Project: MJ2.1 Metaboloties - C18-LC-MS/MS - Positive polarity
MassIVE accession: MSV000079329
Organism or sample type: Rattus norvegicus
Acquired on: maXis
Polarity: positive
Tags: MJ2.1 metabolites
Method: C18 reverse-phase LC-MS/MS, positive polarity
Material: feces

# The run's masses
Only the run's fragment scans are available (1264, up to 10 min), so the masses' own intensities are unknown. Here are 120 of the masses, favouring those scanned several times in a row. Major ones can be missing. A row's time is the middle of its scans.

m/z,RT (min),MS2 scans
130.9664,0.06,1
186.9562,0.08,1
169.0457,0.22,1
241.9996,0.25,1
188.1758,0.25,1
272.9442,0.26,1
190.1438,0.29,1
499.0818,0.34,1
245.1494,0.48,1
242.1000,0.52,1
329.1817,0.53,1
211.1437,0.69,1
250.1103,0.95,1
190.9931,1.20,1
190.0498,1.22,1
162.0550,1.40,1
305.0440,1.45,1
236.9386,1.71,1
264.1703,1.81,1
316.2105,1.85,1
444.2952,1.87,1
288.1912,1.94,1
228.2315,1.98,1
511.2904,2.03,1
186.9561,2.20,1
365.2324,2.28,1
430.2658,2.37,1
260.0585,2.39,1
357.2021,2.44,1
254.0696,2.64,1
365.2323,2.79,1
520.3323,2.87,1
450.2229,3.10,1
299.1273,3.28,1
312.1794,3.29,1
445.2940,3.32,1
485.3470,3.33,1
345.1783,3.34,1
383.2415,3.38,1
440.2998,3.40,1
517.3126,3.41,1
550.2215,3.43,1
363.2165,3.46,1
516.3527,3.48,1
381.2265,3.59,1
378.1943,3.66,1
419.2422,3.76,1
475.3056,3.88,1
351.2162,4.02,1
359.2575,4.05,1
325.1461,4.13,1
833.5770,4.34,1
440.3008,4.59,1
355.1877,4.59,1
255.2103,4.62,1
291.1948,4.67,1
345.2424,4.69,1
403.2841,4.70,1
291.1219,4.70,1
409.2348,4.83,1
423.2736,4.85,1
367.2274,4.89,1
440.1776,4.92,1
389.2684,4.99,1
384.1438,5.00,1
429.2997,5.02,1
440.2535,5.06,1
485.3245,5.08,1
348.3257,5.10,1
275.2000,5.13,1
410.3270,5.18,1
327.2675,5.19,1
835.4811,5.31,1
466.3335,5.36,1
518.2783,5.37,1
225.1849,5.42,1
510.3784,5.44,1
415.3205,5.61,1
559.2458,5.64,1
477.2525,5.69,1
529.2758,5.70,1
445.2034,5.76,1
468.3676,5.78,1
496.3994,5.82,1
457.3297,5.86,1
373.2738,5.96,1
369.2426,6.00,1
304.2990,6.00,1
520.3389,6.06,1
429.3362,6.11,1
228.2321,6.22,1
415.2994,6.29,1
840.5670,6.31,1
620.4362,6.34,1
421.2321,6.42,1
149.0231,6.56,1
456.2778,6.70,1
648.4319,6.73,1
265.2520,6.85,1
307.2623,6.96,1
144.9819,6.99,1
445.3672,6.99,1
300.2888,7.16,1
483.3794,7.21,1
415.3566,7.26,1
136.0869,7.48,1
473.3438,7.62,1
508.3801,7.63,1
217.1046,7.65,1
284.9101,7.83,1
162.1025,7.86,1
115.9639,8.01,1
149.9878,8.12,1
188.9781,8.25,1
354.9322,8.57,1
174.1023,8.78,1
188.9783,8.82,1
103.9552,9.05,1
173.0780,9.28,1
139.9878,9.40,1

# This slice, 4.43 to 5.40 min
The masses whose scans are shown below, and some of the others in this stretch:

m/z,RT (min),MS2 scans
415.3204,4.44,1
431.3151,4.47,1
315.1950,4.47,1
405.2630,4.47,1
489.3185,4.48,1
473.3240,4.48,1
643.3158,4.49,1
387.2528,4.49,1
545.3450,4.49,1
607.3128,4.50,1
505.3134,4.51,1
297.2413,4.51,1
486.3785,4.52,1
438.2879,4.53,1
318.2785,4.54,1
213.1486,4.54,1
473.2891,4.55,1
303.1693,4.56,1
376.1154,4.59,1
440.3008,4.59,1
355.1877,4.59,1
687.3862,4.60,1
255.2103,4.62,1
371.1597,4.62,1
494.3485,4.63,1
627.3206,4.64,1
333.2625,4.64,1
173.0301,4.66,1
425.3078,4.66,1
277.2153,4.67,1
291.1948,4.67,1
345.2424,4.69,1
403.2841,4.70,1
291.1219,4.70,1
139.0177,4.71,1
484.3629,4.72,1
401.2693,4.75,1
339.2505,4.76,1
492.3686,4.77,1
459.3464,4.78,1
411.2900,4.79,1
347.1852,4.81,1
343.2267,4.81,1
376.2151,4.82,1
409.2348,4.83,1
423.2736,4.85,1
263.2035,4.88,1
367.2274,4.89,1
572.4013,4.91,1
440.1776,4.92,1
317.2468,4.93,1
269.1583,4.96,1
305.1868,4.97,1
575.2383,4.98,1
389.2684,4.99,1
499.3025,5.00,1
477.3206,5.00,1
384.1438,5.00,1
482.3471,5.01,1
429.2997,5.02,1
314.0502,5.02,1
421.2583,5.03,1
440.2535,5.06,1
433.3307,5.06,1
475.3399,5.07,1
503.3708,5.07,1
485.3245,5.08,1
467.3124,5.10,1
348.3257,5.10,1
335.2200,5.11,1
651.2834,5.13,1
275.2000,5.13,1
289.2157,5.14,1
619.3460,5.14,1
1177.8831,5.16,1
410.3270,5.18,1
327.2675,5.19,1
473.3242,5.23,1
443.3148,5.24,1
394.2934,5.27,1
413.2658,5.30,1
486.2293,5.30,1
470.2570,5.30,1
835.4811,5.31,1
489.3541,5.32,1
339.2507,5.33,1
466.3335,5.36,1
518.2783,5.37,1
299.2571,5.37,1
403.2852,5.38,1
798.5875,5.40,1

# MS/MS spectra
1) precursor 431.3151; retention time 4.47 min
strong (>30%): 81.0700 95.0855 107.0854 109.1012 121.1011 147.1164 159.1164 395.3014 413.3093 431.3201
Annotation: The ion is C27H43O4+. Class: Steroids and steroid derivatives. May be an in-source fragment.
Fragment ions: m/z 81.0700 C6H9+; m/z 95.0855 C7H11+; m/z 107.0854 C8H11+; m/z 109.1012 C8H13+; m/z 121.1011 C9H13+; m/z 147.1164 C11H15+; m/z 159.1164 C12H15+; m/z 431.3201 precursor

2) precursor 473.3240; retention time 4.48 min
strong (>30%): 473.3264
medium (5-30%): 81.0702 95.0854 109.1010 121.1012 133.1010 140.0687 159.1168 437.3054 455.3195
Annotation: The ion is C27H46NaO5+. Another ion of the same compound would help confirm this.
Fragment ions: m/z 81.0702 C6H9+; m/z 95.0854 C7H11+; m/z 109.1010 C8H13+; m/z 121.1012 C9H13+; m/z 133.1010 C10H13+; m/z 159.1168 C12H15+; m/z 473.3264 precursor

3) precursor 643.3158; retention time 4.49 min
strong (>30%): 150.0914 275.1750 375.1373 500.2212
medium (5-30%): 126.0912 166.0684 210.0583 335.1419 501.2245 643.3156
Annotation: Ion C33H47N4O7S+, likely [M+H]+ of C33H46N4O7S; structure open.
Fragment ions: m/z 126.0912 C7H12NO+; m/z 150.0914 C9H12NO+; m/z 166.0684 C9H12NS+; m/z 210.0583 C10H12NO2S+; m/z 275.1750 C16H23N2O2+; m/z 375.1373 C19H23N2O4S+; m/z 500.2212 C26H34N3O5S+; m/z 643.3156 precursor

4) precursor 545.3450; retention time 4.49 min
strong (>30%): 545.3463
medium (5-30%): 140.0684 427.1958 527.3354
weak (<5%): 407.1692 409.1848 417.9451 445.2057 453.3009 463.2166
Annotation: Tentative composition C30H50NaO7+.

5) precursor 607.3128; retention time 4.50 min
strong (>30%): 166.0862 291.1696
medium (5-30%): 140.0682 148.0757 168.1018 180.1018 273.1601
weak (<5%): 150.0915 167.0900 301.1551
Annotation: Tentative composition C33H43N4O7+. Class: Tetrapyrroles and derivatives. This scan alone may not settle the call.
Fragment ions: m/z 148.0757 C9H10NO+; m/z 166.0862 C9H12NO2+; m/z 168.1018 C9H14NO2+; m/z 180.1018 C10H14NO2+; m/z 273.1601 C16H21N2O2+; m/z 291.1696 C16H23N2O3+; m/z 301.1551 C17H21N2O3+

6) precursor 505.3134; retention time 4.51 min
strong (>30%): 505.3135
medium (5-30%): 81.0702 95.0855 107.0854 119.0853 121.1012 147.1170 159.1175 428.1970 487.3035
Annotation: Tentative composition C27H46NaO7+. Another ion of the same compound would help confirm this.
Fragment ions: m/z 81.0702 C6H9+; m/z 95.0855 C7H11+; m/z 107.0854 C8H11+; m/z 119.0853 C9H11+; m/z 121.1012 C9H13+; m/z 147.1170 C11H15+; m/z 159.1175 C12H15+; m/z 487.3035 C27H44NaO6+; m/z 505.3135 precursor

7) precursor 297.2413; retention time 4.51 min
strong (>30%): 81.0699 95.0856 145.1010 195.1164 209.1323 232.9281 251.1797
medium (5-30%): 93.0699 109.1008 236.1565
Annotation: The ion is C18H33O3+. This scan alone may not settle the call.

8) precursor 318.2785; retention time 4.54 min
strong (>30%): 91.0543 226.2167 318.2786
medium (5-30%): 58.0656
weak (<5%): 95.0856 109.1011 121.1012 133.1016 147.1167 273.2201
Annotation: Ion C21H36NO+, likely [M]+ of C21H36NO; structure open. Class: Benzene and substituted derivatives.
Fragment ions: m/z 58.0656 C3H8N+; m/z 91.0543 C7H7+; m/z 95.0856 C7H11+; m/z 109.1011 C8H13+; m/z 121.1012 C9H13+; m/z 133.1016 C10H13+; m/z 147.1167 C11H15+; m/z 226.2167 C14H28NO+; m/z 273.2201 C19H29O+; m/z 318.2786 precursor
Possible structures for C21H36NO [M]+ (probability): CC(=O)CCCCCCCCCC[N+](C)(C)Cc1ccccc1 (in silico) 0.23; none of these 0.77

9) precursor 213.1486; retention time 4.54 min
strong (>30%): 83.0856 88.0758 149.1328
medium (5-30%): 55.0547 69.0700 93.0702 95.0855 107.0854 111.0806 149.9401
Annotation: The ion is C12H21O3+.
Fragment ions: m/z 55.0547 C4H7+; m/z 69.0700 C5H9+; m/z 83.0856 C6H11+; m/z 93.0702 C7H9+; m/z 95.0855 C7H11+; m/z 107.0854 C8H11+; m/z 111.0806 C7H11O+; m/z 149.1328 C11H17+

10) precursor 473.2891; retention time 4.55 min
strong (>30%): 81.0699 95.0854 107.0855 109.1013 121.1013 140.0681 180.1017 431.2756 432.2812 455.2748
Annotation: Tentative composition C28H41O6+.
Fragment ions: m/z 81.0699 C6H9+; m/z 95.0854 C7H11+; m/z 107.0855 C8H11+; m/z 109.1013 C8H13+; m/z 121.1013 C9H13+

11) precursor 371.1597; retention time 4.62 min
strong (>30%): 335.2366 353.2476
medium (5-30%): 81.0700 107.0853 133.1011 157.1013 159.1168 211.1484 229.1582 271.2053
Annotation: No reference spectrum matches. No confident formula. By mass alone: 159.1168 C12H15+, 157.1013 C12H13+, 133.1011 C10H13+, 107.0853 C8H11+, 81.0700 C6H9+.

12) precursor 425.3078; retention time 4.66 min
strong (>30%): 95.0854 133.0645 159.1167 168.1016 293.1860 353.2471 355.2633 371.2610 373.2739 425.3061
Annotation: The ion is C24H42NO5+. What was isolated is the M+1 isotope of that ion.

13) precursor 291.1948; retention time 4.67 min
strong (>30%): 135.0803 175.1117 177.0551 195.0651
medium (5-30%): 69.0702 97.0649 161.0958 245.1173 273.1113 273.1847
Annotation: The ion is C18H27O3+.
Fragment ions: m/z 69.0702 C5H9+; m/z 97.0649 C6H9O+; m/z 135.0803 C9H11O+; m/z 161.0958 C11H13O+; m/z 175.1117 C12H15O+; m/z 177.0551 C10H9O3+; m/z 273.1847 C18H25O2+

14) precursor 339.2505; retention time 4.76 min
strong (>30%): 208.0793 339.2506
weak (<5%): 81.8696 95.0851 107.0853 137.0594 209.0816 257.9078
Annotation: Tentative composition C18H36NaO4+.

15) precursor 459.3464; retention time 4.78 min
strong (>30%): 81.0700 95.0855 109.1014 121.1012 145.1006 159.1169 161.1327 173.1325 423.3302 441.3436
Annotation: Tentative composition C29H47O4+.
Fragment ions: m/z 81.0700 C6H9+; m/z 95.0855 C7H11+; m/z 109.1014 C8H13+; m/z 121.1012 C9H13+; m/z 145.1006 C11H13+; m/z 159.1169 C12H15+; m/z 161.1327 C12H17+; m/z 173.1325 C13H17+

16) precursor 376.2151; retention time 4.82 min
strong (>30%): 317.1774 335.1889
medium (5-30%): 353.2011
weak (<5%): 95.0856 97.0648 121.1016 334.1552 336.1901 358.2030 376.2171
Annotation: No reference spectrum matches. Formula candidates: C18H34NO5S+, score 0.55; C21H31ClN3O+, score 0.15. If right, neutral C18H33NO5S, [M+H]+. If C18H34NO5S+: fragment formulas: 335.1889 C16H31O5S+, 317.1774 C16H29O4S+.

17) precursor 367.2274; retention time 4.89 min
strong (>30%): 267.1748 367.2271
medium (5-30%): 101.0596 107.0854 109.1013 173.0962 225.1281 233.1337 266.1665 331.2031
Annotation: Tentative composition C24H31O3+.
Fragment ions: m/z 101.0596 C5H9O2+; m/z 107.0854 C8H11+; m/z 109.1013 C8H13+; m/z 173.0962 C12H13O+; m/z 225.1281 C16H17O+; m/z 233.1337 C18H17+; m/z 266.1665 C19H22O+•; m/z 267.1748 C19H23O+; m/z 367.2271 precursor

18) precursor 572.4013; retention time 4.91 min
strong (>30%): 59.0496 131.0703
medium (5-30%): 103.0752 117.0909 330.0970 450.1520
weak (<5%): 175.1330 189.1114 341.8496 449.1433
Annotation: Ion C27H58NO11+, likely [M+NH4]+ of C27H54O11; structure open.
Fragment ions: m/z 59.0496 C3H7O+; m/z 103.0752 C5H11O2+; m/z 117.0909 C6H13O2+; m/z 131.0703 C6H11O3+
Possible structures for C27H54O11 [M+NH4]+ (probability): CC(O)COC(C)COC(C)COC(C)COC(C)COC(C)COC(C)COC(C)COC(C)C(=O)O (in silico) 0.10; CC(O)COC(C)COC(C)COC(C)C(=O)OC(C)COC(C)COC(C)COC(C)COC(C)CO 0.08; CC(O)COC(C)COC(C)COC(C)COC(C)COC(C)COC(C)COC(C)COCCC(=O)O 0.07; none of these 0.75

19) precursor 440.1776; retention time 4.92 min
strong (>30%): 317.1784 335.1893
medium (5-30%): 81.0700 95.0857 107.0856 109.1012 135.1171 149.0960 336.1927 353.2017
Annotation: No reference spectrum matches. Formula candidates: C20H31N3O4PS+, score 0.15. By mass alone: 135.1171 C10H15+, 109.1012 C8H13+, 107.0856 C8H11+, 95.0857 C7H11+, 81.0700 C6H9+.

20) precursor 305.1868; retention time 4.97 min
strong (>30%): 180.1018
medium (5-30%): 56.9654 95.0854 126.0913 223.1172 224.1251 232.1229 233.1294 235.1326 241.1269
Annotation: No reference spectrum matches. No confident formula. By mass alone: 126.0913 C7H12NO+, 95.0854 C7H11+.

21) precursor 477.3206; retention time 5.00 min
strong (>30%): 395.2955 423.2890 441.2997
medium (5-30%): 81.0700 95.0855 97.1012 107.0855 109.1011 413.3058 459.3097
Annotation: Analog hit: 3alpha,6beta,7beta,12alpha-Tetrahydroxy-5beta-cholan-24-oic Acid | CC(CCC(=O)O)C1CCC2C3C(O)C(O)C4CC(O)CCC4(C)C3CC(O)C12C | [M+H-2H2O]+ | delta +88.0524 | +C4H8O2. (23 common, 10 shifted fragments) That gives C28H45O6+. The formula is firmer than the structure.
Fragment ions: m/z 95.0855 C7H11+; m/z 107.0855 C8H11+; m/z 395.2955 C27H39O2+; m/z 413.3058 C27H41O3+; m/z 423.2890 C28H39O3+; m/z 441.2997 C28H41O4+; m/z 459.3097 C28H43O5+

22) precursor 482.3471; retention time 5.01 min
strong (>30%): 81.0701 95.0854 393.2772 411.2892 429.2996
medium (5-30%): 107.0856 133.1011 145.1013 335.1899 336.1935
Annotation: Ion C27H48NO6+, likely [M+NH4]+ of C27H44O6; structure open. Class: Steroids and steroid derivatives.
Fragment ions: m/z 81.0701 C6H9+; m/z 95.0854 C7H11+; m/z 107.0856 C8H11+; m/z 133.1011 C10H13+; m/z 145.1013 C11H13+; m/z 336.1935 C19H28O5+•; m/z 393.2772 C27H37O2+; m/z 411.2892 C27H39O3+; m/z 429.2996 C27H41O4+

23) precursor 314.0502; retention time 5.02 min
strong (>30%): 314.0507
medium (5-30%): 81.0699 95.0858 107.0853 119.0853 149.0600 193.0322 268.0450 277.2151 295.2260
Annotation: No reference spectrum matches. No confident formula. Losses from the precursor: CH2O2 to 268.0450. By mass alone: 107.0853 C8H11+, 95.0858 C7H11+, 81.0699 C6H9+.

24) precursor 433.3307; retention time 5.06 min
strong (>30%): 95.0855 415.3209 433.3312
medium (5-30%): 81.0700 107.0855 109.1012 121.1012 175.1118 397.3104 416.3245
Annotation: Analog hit: 7-Oxocholesterol | CC(C)CCCC(C)C1CCC2C3C(=O)C=C4CC(O)CCC4(C)C3CCC12C | [M+H]+ | delta +31.9898 | +O2. (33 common, 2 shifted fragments) So [M+H]+ of C27H44O4. Most simply two more oxygens, position undetermined. The scaffold is a hypothesis.
Fragment ions: m/z 81.0700 C6H9+; m/z 95.0855 C7H11+; m/z 107.0855 C8H11+; m/z 109.1012 C8H13+; m/z 121.1012 C9H13+; m/z 175.1118 C12H15O+; m/z 397.3104 C27H41O2+; m/z 415.3209 C27H43O3+; m/z 433.3312 precursor

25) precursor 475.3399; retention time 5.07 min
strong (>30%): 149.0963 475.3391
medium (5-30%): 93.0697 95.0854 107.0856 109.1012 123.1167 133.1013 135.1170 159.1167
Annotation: Ion C27H48NaO5+, likely [M+Na]+ of C27H48O5; structure open. Class: Steroids and steroid derivatives. Another ion of the same compound would help confirm this.
Fragment ions: m/z 93.0697 C7H9+; m/z 95.0854 C7H11+; m/z 107.0856 C8H11+; m/z 109.1012 C8H13+; m/z 123.1167 C9H15+; m/z 133.1013 C10H13+; m/z 135.1170 C10H15+; m/z 149.0963 C10H13O+; m/z 159.1167 C12H15+; m/z 475.3391 precursor

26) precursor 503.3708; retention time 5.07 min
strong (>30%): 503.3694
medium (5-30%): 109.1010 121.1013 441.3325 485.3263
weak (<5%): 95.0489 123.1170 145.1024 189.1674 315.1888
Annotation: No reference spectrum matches. No confident formula. By mass alone: 123.1170 C9H15+, 121.1013 C9H13+, 109.1010 C8H13+.

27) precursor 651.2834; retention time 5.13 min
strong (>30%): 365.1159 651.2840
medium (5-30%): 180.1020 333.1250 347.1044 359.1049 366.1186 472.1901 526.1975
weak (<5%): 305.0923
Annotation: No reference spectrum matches. Formula candidates: C40H40N2NaO5+, score 0.15.

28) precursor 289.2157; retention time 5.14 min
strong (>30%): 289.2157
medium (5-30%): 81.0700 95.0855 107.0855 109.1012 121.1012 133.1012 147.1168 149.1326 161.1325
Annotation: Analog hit: ChenoDeoxyCholic acid | CC(CCC(=O)O)C1CCC2C3C(O)CC4CC(O)CCC4(C)C3CCC12C | [M+H-2H2O]+ | delta -68.0626 | -C5H8. (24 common, 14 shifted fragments) That gives C19H29O2+. The formula is firmer than the structure.
Fragment ions: m/z 81.0700 C6H9+; m/z 95.0855 C7H11+; m/z 107.0855 C8H11+; m/z 109.1012 C8H13+; m/z 121.1012 C9H13+; m/z 133.1012 C10H13+; m/z 147.1168 C11H15+; m/z 149.1326 C11H17+; m/z 161.1325 C12H17+; m/z 289.2157 precursor

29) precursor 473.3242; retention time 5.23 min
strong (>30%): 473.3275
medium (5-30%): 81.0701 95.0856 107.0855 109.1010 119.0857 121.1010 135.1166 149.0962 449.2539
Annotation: The ion is C29H45O5+.
Fragment ions: m/z 81.0701 C6H9+; m/z 95.0856 C7H11+; m/z 107.0855 C8H11+; m/z 109.1010 C8H13+; m/z 119.0857 C9H11+; m/z 121.1010 C9H13+; m/z 135.1166 C10H15+; m/z 149.0962 C10H13O+; m/z 473.3275 precursor

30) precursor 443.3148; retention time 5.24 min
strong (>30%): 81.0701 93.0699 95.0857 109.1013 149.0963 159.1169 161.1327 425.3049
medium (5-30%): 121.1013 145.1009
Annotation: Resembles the [M+H-H2O]+ spectrum of terpestacin (CC1=CCC2(C)C(=O)C(O)=C(C(C)CO)C2CC=C(C)C(O)CCC(C)=CCC1, m/z 385.2737); the precursor differs by +C3H6O. (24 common, 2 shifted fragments) Ion formula C28H43O4+. Treat the relationship as a lead only.
Fragment ions: m/z 81.0701 C6H9+; m/z 93.0699 C7H9+; m/z 95.0857 C7H11+; m/z 109.1013 C8H13+; m/z 121.1013 C9H13+; m/z 145.1009 C11H13+; m/z 159.1169 C12H15+; m/z 161.1327 C12H17+; m/z 425.3049 C28H41O3+

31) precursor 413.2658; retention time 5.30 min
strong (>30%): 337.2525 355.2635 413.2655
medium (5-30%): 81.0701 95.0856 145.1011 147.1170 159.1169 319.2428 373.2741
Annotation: The ion is C24H38NaO4+. Class: Steroids and steroid derivatives.
Fragment ions: m/z 81.0701 C6H9+; m/z 95.0856 C7H11+; m/z 145.1011 C11H13+; m/z 147.1170 C11H15+; m/z 159.1169 C12H15+; m/z 319.2428 C24H31+; m/z 337.2525 C24H33O+; m/z 355.2635 C24H35O2+; m/z 373.2741 C24H37O3+; m/z 413.2655 precursor

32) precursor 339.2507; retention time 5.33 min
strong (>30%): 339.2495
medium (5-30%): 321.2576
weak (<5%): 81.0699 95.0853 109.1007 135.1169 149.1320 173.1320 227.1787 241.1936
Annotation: Tentative composition C18H36NaO4+. This spectrum alone may not be enough to confirm it.

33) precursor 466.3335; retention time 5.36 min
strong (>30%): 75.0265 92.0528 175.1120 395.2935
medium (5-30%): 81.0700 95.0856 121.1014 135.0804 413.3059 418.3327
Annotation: Ion C27H48NO3S+, likely [M+H]+ of C27H47NO3S; structure open.
Fragment ions: m/z 75.0265 C3H7S+; m/z 81.0700 C6H9+; m/z 92.0528 C3H10NS+; m/z 95.0856 C7H11+; m/z 121.1014 C9H13+; m/z 135.0804 C9H11O+; m/z 175.1120 C12H15O+; m/z 418.3327 C26H44NO3+
Possible structures for C27H47NO3S [M+H]+ (probability): CSCCNC(=O)CCC(C)C1CCC2C3C(O)CC4CC(O)CCC4(C)C3CCC12C 0.21; CSCCNC(=O)CCC(C)C1CCC2C3CC(O)C4CC(O)CCC4(C)C3CCC12C (in silico) 0.06; CSCCNC(=O)CCC(C)C1CCC2C3CCC4CC(O)CCC4(C)C3CC(O)C12C 0.05; none of these 0.68

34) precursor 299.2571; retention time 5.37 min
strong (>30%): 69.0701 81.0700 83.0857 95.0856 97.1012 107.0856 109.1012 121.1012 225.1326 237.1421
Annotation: The ion is C18H35O3+.
Fragment ions: m/z 69.0701 C5H9+; m/z 81.0700 C6H9+; m/z 83.0857 C6H11+; m/z 95.0856 C7H11+; m/z 97.1012 C7H13+; m/z 107.0856 C8H11+; m/z 109.1012 C8H13+; m/z 121.1012 C9H13+

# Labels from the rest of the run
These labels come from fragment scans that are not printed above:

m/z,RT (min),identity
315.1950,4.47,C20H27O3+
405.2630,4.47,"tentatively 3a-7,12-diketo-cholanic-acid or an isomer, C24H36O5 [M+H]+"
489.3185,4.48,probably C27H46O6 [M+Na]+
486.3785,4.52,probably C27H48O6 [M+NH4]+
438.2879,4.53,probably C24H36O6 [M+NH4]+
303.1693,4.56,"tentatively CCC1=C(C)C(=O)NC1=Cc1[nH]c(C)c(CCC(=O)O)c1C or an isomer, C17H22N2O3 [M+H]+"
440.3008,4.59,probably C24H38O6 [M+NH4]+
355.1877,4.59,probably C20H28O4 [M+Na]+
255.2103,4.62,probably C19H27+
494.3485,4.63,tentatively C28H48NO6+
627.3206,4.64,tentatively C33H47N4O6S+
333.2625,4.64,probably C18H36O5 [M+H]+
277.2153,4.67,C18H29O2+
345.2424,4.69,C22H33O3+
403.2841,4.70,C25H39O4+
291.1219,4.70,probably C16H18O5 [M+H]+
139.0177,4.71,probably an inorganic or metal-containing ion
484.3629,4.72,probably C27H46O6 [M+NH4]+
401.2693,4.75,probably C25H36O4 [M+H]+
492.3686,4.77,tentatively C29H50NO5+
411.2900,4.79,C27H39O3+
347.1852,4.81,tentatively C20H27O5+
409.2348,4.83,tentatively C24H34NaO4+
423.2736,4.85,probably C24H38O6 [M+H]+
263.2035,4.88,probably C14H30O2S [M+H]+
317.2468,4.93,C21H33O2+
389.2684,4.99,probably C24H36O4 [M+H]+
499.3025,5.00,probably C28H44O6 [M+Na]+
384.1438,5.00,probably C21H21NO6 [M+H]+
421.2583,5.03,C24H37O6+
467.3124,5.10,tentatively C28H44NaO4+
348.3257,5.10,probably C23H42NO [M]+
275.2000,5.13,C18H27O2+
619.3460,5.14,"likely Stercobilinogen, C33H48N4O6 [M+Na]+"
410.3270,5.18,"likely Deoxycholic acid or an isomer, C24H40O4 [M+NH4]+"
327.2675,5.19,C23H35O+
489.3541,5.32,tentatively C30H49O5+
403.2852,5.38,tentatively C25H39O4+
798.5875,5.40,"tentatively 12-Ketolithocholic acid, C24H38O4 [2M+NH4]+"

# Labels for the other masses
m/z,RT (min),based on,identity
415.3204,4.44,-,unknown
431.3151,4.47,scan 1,C27H43O4+
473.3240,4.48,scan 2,probably C27H46NaO5+
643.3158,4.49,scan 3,probably C33H46N4O7S [M+H]+
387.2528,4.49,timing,"probably [M+H-H2O]+ of the molecule that gives 405.2630 (tentatively 3a-7,12-diketo-cholanic-acid or an isomer)"
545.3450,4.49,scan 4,tentatively C30H50NaO7+
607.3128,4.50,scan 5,tentatively C33H43N4O7+
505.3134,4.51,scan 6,tentatively C27H46NaO7+
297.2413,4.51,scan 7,probably C18H33O3+
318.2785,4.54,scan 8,probably C21H36NO [M]+
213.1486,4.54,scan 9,C12H21O3+
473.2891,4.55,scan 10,tentatively C28H41O6+
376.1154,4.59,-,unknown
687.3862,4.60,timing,probably [2M+Na]+ of the molecule that gives 355.1877 (C20H28O4)
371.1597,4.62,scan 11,unknown
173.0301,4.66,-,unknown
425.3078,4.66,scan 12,perhaps an isotope peak of C24H42NO5+
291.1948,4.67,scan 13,C18H27O3+
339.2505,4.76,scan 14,tentatively C18H36NaO4+
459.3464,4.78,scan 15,tentatively C29H47O4+
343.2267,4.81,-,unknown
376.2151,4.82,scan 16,unknown
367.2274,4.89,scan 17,tentatively C24H31O3+
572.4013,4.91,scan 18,probably C27H54O11 [M+NH4]+
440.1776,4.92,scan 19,unknown
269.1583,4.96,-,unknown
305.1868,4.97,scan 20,unknown
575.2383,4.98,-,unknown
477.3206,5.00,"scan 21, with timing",probably [M+H]+ of the molecule that gives 499.3025 (C28H44O6)
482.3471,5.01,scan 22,probably C27H44O6 [M+NH4]+
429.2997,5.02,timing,probably [M+H-2H2O]+ of the molecule that gives 482.3471 (C27H44O6)
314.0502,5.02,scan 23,unknown
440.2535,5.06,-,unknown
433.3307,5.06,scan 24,probably C27H44O4 [M+H]+
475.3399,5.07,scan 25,probably C27H48O5 [M+Na]+
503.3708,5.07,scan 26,unknown
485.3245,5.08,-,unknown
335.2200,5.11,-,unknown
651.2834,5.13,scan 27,unknown
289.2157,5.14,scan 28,C19H29O2+
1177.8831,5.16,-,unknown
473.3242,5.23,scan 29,C29H45O5+
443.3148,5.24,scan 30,C28H43O4+
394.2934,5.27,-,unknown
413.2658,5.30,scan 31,C24H38NaO4+
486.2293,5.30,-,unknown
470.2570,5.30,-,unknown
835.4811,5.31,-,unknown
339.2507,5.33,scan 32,tentatively C18H36NaO4+
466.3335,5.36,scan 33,probably C27H47NO3S [M+H]+
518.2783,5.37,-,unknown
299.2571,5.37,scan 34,C18H35O3+

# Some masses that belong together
- At 4.47 min, 2 masses probably come from one molecule, tentatively 3a-7,12-diketo-cholanic-acid or an isomer (C24H36O5): 405.2630 [M+H]+ and 387.2528 [M+H-H2O]+.
- At 4.59 min, 2 masses probably come from one molecule, C20H28O4: 355.1877 [M+Na]+ and 687.3862 [2M+Na]+.
- At 5.00 min, 2 masses probably come from one molecule, C28H44O6: 499.3025 [M+Na]+ and 477.3206 [M+H]+.
- At 5.01 min, 2 masses probably come from one molecule, C27H44O6: 482.3471 [M+NH4]+ and 429.2997 [M+H-2H2O]+.